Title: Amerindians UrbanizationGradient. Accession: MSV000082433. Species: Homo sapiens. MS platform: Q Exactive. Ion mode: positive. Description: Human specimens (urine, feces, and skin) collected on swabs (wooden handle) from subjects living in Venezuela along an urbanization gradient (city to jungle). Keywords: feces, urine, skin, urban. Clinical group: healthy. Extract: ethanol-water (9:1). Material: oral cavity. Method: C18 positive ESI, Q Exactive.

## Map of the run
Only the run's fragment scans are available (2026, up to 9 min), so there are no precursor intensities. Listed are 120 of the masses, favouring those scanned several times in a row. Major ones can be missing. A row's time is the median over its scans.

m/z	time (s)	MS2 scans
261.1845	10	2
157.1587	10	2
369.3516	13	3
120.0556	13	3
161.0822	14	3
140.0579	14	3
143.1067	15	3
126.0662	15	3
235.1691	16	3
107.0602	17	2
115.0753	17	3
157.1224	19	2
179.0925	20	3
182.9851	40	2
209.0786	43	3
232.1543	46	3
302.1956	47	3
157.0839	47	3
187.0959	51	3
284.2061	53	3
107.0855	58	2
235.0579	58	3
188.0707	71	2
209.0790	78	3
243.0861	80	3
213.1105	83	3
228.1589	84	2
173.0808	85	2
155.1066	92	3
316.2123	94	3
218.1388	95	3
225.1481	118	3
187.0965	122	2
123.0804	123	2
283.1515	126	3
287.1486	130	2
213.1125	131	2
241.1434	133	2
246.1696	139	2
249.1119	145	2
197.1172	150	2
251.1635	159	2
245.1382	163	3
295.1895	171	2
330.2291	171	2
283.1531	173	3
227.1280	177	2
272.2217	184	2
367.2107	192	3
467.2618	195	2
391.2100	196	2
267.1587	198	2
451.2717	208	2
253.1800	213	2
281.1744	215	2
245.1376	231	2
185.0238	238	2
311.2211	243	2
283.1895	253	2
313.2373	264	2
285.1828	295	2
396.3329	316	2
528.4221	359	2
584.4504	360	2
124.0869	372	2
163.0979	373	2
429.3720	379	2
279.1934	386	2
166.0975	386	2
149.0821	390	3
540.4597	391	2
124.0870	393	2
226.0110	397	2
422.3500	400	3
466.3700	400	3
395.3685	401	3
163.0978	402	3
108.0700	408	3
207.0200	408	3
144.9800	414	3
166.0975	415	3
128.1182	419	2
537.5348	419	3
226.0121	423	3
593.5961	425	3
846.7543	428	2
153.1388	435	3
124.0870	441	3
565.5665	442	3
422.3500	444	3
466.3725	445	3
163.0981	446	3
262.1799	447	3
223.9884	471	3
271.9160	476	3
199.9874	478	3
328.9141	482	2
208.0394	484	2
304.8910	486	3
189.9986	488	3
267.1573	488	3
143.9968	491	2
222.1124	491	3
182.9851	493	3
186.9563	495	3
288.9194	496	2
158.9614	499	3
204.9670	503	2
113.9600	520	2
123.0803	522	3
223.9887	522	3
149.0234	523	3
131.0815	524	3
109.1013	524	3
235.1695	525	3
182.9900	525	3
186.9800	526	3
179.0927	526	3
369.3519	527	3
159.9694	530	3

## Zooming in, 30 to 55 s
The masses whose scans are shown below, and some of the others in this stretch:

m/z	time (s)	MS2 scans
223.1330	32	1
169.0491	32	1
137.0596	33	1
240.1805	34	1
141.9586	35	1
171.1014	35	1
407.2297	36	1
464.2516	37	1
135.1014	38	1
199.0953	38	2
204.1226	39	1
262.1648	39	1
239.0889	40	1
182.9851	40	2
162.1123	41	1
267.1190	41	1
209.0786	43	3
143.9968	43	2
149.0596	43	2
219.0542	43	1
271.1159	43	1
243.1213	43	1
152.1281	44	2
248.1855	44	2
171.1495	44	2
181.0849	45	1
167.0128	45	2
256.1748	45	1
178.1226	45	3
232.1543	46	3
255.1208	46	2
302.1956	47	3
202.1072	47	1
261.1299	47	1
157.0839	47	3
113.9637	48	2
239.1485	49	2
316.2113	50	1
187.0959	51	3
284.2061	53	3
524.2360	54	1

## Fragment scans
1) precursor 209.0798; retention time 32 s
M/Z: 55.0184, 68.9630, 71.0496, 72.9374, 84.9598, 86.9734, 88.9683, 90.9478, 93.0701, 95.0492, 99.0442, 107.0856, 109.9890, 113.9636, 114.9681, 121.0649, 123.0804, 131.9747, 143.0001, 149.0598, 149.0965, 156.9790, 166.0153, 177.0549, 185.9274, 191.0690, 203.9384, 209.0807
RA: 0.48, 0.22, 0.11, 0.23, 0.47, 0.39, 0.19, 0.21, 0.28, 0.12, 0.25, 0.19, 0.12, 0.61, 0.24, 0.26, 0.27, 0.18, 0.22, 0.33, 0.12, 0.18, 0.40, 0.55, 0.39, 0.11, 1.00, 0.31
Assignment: Composition C11H13O4+; not identified further. A better scan would help confirm this.

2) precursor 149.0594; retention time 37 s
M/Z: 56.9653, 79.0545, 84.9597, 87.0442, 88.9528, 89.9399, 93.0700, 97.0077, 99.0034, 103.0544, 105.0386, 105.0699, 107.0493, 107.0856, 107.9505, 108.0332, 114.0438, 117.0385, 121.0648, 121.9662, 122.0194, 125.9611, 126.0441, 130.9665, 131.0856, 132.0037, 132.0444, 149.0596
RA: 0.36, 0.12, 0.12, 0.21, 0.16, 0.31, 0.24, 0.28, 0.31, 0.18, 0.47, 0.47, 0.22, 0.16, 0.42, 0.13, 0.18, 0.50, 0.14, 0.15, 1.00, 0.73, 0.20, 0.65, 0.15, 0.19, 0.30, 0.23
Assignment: Best ion formula, uncertain: C9H9O2+. Much of the strong signal is not assigned to this ion.

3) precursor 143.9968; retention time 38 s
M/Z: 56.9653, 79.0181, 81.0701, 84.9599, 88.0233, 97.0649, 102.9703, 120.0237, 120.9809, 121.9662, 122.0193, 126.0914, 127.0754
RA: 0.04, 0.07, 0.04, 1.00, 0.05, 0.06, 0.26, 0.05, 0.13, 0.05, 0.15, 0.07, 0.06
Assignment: Reads as inorganic or metal-containing ion. (p = 0.80)

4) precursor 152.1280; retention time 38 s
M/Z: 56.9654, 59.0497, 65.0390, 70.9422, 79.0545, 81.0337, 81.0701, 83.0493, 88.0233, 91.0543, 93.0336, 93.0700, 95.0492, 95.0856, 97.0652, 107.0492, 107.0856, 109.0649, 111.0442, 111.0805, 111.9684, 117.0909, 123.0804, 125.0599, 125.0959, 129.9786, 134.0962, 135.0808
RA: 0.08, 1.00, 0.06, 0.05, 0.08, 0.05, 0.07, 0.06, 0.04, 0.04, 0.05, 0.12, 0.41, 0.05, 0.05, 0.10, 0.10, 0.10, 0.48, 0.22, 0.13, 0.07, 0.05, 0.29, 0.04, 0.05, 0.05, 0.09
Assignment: Tentatively 2-(2-Ethoxyethoxy)ethanol, CCOCCOCCO (C6H14O3, [M+NH4]+). Much of the strong signal is not assigned to this ion.

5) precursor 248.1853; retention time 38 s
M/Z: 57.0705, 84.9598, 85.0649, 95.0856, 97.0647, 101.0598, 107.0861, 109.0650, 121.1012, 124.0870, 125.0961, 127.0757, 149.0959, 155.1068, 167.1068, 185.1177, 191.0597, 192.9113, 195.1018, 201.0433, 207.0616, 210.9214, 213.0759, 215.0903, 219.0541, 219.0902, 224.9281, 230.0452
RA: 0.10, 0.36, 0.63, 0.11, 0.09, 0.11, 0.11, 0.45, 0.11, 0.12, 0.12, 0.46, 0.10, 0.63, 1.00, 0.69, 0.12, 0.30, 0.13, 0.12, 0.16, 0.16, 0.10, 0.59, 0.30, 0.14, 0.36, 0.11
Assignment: C12H26NO4+; most likely C12H22O4 as [M+NH4]+. No structure assigned. (p = 0.85).
Peak formulas, by exact mass:
  57.0705 C4H9+
  85.0649 C5H9O+
  95.0856 C7H11+
  97.0647 C6H9O+
  101.0598 C5H9O2+
  107.0861 C8H11+
  109.0650 C7H9O+
  127.0757 C7H11O2+
  149.0959 C10H13O+
  155.1068 C9H15O2+
  167.1068 C10H15O2+
  185.1177 C10H17O3+

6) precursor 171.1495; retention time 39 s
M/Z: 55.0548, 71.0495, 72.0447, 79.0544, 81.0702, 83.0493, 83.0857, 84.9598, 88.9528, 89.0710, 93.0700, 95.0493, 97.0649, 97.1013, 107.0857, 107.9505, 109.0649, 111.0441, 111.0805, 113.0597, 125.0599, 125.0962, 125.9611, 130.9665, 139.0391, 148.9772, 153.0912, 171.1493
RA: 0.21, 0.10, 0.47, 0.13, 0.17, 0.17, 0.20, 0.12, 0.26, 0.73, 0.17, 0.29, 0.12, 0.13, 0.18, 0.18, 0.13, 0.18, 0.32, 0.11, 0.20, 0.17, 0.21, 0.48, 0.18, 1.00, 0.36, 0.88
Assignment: Composition C9H19N2O+; not identified further. A better scan would help confirm this.

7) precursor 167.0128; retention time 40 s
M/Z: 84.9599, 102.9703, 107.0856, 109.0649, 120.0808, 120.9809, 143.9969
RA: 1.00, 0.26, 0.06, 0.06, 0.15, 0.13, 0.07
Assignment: Probably not a sample metabolite as such: calcium adduct ion, CaC5H7N2O2+. A better scan would help confirm this. (p = 0.84)

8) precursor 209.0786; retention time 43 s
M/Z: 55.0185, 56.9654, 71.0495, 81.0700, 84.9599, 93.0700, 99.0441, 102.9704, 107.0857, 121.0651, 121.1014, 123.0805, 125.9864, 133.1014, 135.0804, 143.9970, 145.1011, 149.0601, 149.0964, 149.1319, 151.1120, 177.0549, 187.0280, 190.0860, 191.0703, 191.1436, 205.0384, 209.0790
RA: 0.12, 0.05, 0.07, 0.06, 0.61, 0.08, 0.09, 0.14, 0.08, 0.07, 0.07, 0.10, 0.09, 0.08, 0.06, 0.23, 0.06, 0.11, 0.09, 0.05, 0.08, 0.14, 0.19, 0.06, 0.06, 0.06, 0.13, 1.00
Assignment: Composition C9H14NaO4+; not identified further. Another ion of the same compound would help confirm this.

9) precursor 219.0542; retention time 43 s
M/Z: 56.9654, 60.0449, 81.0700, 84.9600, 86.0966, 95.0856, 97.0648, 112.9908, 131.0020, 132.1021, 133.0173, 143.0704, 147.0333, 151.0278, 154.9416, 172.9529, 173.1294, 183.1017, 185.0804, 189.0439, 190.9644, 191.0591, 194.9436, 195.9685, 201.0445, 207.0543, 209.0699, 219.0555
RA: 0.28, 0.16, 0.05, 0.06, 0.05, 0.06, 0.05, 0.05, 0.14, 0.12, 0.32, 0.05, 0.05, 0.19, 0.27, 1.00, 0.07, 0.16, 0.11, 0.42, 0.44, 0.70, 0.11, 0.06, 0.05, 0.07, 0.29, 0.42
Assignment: Probably not a sample metabolite as such: calcium adduct ion, CaC7H15O5+. (p = 0.54)

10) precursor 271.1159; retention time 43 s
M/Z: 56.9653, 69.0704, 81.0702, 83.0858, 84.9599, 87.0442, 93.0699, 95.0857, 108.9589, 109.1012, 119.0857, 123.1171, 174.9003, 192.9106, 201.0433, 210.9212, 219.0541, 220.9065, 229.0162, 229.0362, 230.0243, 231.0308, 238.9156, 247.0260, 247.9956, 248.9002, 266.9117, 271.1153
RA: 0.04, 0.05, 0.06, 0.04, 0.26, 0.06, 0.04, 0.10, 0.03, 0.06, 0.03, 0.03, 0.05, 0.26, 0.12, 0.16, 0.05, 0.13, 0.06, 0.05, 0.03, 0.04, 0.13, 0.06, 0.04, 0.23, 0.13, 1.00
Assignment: Best ion formula, uncertain: C11H20NaO6+. Much of the strong signal is not assigned to this ion.

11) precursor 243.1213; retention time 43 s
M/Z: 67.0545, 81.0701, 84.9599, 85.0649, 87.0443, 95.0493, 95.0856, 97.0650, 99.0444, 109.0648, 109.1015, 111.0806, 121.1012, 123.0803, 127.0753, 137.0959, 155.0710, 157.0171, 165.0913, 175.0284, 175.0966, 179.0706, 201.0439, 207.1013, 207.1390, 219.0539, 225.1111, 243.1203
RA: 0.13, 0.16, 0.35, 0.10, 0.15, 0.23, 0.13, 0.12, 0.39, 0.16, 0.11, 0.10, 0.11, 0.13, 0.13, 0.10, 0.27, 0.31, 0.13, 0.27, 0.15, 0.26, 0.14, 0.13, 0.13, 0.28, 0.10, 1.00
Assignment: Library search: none. Formula: undetermined. Neutral losses: H2O to 225.1111, 2 H2O to 207.1013. By mass alone: 109.1015 C8H13+, 99.0444 C5H7O2+, 97.0650 C6H9O+, 95.0856 C7H11+, 87.0443 C4H7O2+, 81.0701 C6H9+, 67.0545 C5H7+.

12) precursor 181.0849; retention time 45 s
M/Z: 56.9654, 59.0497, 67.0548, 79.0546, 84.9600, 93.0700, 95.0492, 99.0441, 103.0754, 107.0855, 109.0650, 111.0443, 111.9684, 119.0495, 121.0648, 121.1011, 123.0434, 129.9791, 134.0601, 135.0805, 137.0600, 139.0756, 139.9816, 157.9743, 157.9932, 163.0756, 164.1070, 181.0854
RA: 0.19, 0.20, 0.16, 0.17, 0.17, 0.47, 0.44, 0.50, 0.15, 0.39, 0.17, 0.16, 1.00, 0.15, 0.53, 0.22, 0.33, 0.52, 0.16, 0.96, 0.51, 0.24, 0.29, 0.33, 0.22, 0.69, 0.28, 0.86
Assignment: C10H13O3+; most likely C10H12O3 as [M+H]+. No structure assigned. (p = 0.70).
Peak formulas, by exact mass:
  59.0497 C3H7O+
  67.0548 C5H7+
  79.0546 C6H7+
  93.0700 C7H9+ loss of C3H4O3
  95.0492 C6H7O+ loss of C4H6O2
  99.0441 C5H7O2+ loss of C5H6O
  107.0855 C8H11+ loss of C2H2O3
  109.0650 C7H9O+ loss of C3H4O2
  111.0443 C6H7O2+ loss of C4H6O
  119.0495 C8H7O+ loss of C2H6O2
  121.0648 C8H9O+ loss of C2H4O2
  123.0434 C7H7O2+ loss of C3H6O
  135.0805 C9H11O+ loss of CH2O2
  137.0600 C8H9O2+ loss of C2H4O
  139.0756 C8H11O2+ loss of C2H2O
  163.0756 C10H11O2+ loss of H2O
  181.0854 precursor

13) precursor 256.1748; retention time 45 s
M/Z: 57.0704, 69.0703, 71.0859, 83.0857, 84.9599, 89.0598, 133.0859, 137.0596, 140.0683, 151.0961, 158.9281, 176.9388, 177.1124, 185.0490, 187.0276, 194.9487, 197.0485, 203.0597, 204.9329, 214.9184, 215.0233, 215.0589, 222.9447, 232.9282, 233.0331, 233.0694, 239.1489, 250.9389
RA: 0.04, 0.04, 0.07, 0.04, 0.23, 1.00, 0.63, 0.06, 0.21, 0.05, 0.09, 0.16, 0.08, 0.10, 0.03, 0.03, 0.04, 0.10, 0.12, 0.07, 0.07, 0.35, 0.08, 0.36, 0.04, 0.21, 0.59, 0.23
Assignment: Tentatively pentaethylene glycol, OCCOCCOCCOCCOCCO (C10H22O6, [M+NH4]+). (p = 0.53). Likely class: Organooxygen compounds.
Peak formulas, by exact mass:
  57.0704 C4H9+
  71.0859 C5H11+
  83.0857 C6H11+
  89.0598 C4H9O2+
  137.0596 C8H9O2+
  151.0961 C6H15O4+
  177.1124 C8H17O4+
  239.1489 C10H23O6+ loss of NH3
Chance of each structure for C10H22O6 [M+NH4]+:
  pentaethylene glycol, OCCOCCOCCOCCOCCO 0.53
  other 0.47

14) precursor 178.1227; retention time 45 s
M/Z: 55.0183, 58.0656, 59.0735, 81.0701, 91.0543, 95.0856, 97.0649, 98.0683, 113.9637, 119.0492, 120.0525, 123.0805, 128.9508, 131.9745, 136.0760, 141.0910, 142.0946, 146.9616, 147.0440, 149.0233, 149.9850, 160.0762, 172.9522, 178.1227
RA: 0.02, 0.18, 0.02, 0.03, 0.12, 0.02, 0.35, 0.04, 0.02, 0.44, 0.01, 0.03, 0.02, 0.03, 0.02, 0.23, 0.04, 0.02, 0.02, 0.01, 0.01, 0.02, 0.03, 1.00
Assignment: Tentatively trimethyl(phenacyl)azanium, C[N+](C)(C)CC(=O)c1ccccc1 (C11H16NO, [M]+). (p = 0.69).
Peak formulas, by exact mass:
  58.0656 C3H8N+
  81.0701 C6H9+ loss of C5H7NO
  91.0543 C7H7+ loss of C4H9NO
  95.0856 C7H11+ loss of C4H5NO
  97.0649 C6H9O+ loss of C5H7N
  119.0492 C8H7O+ loss of C3H9N
  178.1227 precursor
Chance of each structure for C11H16NO [M]+:
  trimethyl(phenacyl)azanium, C[N+](C)(C)CC(=O)c1ccccc1 0.69
  other 0.31

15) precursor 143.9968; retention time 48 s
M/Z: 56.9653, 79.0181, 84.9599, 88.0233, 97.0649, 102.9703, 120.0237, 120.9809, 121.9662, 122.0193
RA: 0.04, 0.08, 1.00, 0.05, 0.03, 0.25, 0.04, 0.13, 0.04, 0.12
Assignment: Reads as inorganic or metal-containing ion. (p = 0.80)

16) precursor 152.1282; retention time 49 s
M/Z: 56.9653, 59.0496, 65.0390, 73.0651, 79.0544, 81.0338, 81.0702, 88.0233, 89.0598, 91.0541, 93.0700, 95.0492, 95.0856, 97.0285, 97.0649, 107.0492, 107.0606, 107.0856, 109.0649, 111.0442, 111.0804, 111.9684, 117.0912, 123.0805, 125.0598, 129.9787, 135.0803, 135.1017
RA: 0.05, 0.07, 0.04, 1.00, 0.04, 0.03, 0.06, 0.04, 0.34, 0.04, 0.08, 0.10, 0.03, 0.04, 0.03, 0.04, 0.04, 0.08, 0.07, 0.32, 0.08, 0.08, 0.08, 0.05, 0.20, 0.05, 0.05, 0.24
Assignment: Tentatively 2-(2-Ethoxyethoxy)ethanol, CCOCCOCCO (C6H14O3, [M+NH4]+). (p = 0.64). Likely class: Organooxygen compounds.
Peak formulas, by exact mass:
  59.0496 C3H7O+
  73.0651 C4H9O+
  81.0702 C6H9+
  89.0598 C4H9O2+
  117.0912 C6H13O2+ loss of H2O + NH3
  135.1017 C6H15O3+ loss of NH3
Chance of each structure for C6H14O3 [M+NH4]+:
  2-(2-Ethoxyethoxy)ethanol, CCOCCOCCO 0.64
  other 0.36

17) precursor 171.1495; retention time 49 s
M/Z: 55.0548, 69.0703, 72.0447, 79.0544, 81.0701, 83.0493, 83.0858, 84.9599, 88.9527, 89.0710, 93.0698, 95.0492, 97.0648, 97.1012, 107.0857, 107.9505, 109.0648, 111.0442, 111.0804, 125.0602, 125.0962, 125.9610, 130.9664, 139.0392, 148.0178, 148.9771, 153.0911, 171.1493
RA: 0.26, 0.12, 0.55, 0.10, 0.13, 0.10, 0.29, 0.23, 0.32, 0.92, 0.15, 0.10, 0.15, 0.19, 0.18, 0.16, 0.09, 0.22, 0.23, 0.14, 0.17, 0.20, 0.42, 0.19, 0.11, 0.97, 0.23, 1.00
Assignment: C9H19N2O+; most likely C9H18N2O as [M+H]+. No structure assigned. A better scan would help confirm this. (p = 0.82).
Peak formulas, by exact mass:
  55.0548 C4H7+
  69.0703 C5H9+
  72.0447 C3H6NO+ loss of C6H13N
  79.0544 C6H7+
  81.0701 C6H9+ loss of C3H10N2O
  83.0493 C5H7O+ loss of C4H12N2
  83.0858 C6H11+ loss of C3H8N2O
  89.0710 C3H9N2O+ loss of C6H10
  93.0698 C7H9+
  97.0648 C6H9O+ loss of C3H10N2
  97.1012 C7H13+ loss of C2H6N2O
  107.0857 C8H11+
  111.0804 C7H11O+ loss of C2H8N2
  171.1493 precursor
Chance of each structure for C9H18N2O [M+H]+:
  3-Cyclohexyl-1,1-dimethylurea, CN(C)C(=O)NC1CCCCC1 0.19
  other 0.81

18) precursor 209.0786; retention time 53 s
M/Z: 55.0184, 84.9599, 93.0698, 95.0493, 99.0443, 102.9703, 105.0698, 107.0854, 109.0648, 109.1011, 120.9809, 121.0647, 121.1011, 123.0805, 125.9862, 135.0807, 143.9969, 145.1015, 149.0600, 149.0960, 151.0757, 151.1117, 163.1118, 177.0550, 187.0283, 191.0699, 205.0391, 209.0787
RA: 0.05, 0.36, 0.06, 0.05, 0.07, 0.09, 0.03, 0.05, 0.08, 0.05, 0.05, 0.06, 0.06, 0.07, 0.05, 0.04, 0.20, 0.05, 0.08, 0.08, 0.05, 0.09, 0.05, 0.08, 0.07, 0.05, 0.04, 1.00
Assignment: Best ion formula, uncertain: C9H14NaO4+.

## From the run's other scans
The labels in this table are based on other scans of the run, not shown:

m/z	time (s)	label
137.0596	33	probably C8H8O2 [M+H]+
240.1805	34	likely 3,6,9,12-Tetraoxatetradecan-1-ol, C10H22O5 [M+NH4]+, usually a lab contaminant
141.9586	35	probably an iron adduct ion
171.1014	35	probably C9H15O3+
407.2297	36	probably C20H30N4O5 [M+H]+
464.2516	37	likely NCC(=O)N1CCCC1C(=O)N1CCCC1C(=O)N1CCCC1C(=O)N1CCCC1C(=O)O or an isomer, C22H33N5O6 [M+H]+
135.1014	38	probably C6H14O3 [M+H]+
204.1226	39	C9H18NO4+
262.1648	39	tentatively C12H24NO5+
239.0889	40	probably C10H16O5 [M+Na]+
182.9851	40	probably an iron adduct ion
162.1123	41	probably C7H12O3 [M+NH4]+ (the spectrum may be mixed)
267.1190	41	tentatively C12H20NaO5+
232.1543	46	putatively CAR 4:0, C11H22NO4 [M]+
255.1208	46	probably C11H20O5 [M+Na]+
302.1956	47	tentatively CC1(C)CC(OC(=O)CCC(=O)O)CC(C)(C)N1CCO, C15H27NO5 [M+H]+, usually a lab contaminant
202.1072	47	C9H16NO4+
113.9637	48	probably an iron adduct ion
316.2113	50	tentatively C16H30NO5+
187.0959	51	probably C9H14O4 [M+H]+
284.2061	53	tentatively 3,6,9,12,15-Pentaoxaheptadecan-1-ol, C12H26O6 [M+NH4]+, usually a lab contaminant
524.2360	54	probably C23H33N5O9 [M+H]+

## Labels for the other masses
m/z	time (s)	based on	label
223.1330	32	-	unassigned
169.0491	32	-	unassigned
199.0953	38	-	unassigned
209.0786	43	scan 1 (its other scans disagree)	probably C11H13O4+
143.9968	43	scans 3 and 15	probably an inorganic or metal-containing ion
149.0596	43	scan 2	tentatively C9H9O2+ (the spectrum may be mixed)
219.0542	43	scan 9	probably a calcium adduct ion
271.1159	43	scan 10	tentatively C11H20NaO6+ (the spectrum may be mixed)
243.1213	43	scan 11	unassigned
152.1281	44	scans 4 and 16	tentatively 2-(2-Ethoxyethoxy)ethanol, C6H14O3 [M+NH4]+ (the spectrum may be mixed), usually a lab contaminant
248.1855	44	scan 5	probably C12H22O4 [M+NH4]+
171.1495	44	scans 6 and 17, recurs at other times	probably C9H18N2O [M+H]+ (perhaps background, or a peak's tail)
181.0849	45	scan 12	probably C10H12O3 [M+H]+
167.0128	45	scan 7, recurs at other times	probably a calcium adduct ion (perhaps background, or a peak's tail)
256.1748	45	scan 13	tentatively pentaethylene glycol, C10H22O6 [M+NH4]+, usually a lab contaminant
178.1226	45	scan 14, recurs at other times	tentatively trimethyl(phenacyl)azanium, C11H16NO [M]+ (perhaps background, or a peak's tail)
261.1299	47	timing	probably [M+Na]+ of the molecule that gives 256.1748 (tentatively pentaethylene glycol), usually a lab contaminant
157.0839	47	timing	probably [M+Na]+ of the molecule that gives 152.1281 (tentatively 2-(2-Ethoxyethoxy)ethanol), usually a lab contaminant
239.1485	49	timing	probably [M+H]+ of the molecule that gives 256.1748 (tentatively pentaethylene glycol), usually a lab contaminant

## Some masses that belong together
- At 44 s, 2 masses probably come from one molecule, tentatively 2-(2-Ethoxyethoxy)ethanol (C6H14O3), usually a lab contaminant: 152.1281 [M+NH4]+ and 157.0839 [M+Na]+.
- At 45 s, 3 masses probably come from one molecule, tentatively pentaethylene glycol (C10H22O6), usually a lab contaminant: 256.1748 [M+NH4]+, 239.1485 [M+H]+ and 261.1299 [M+Na]+.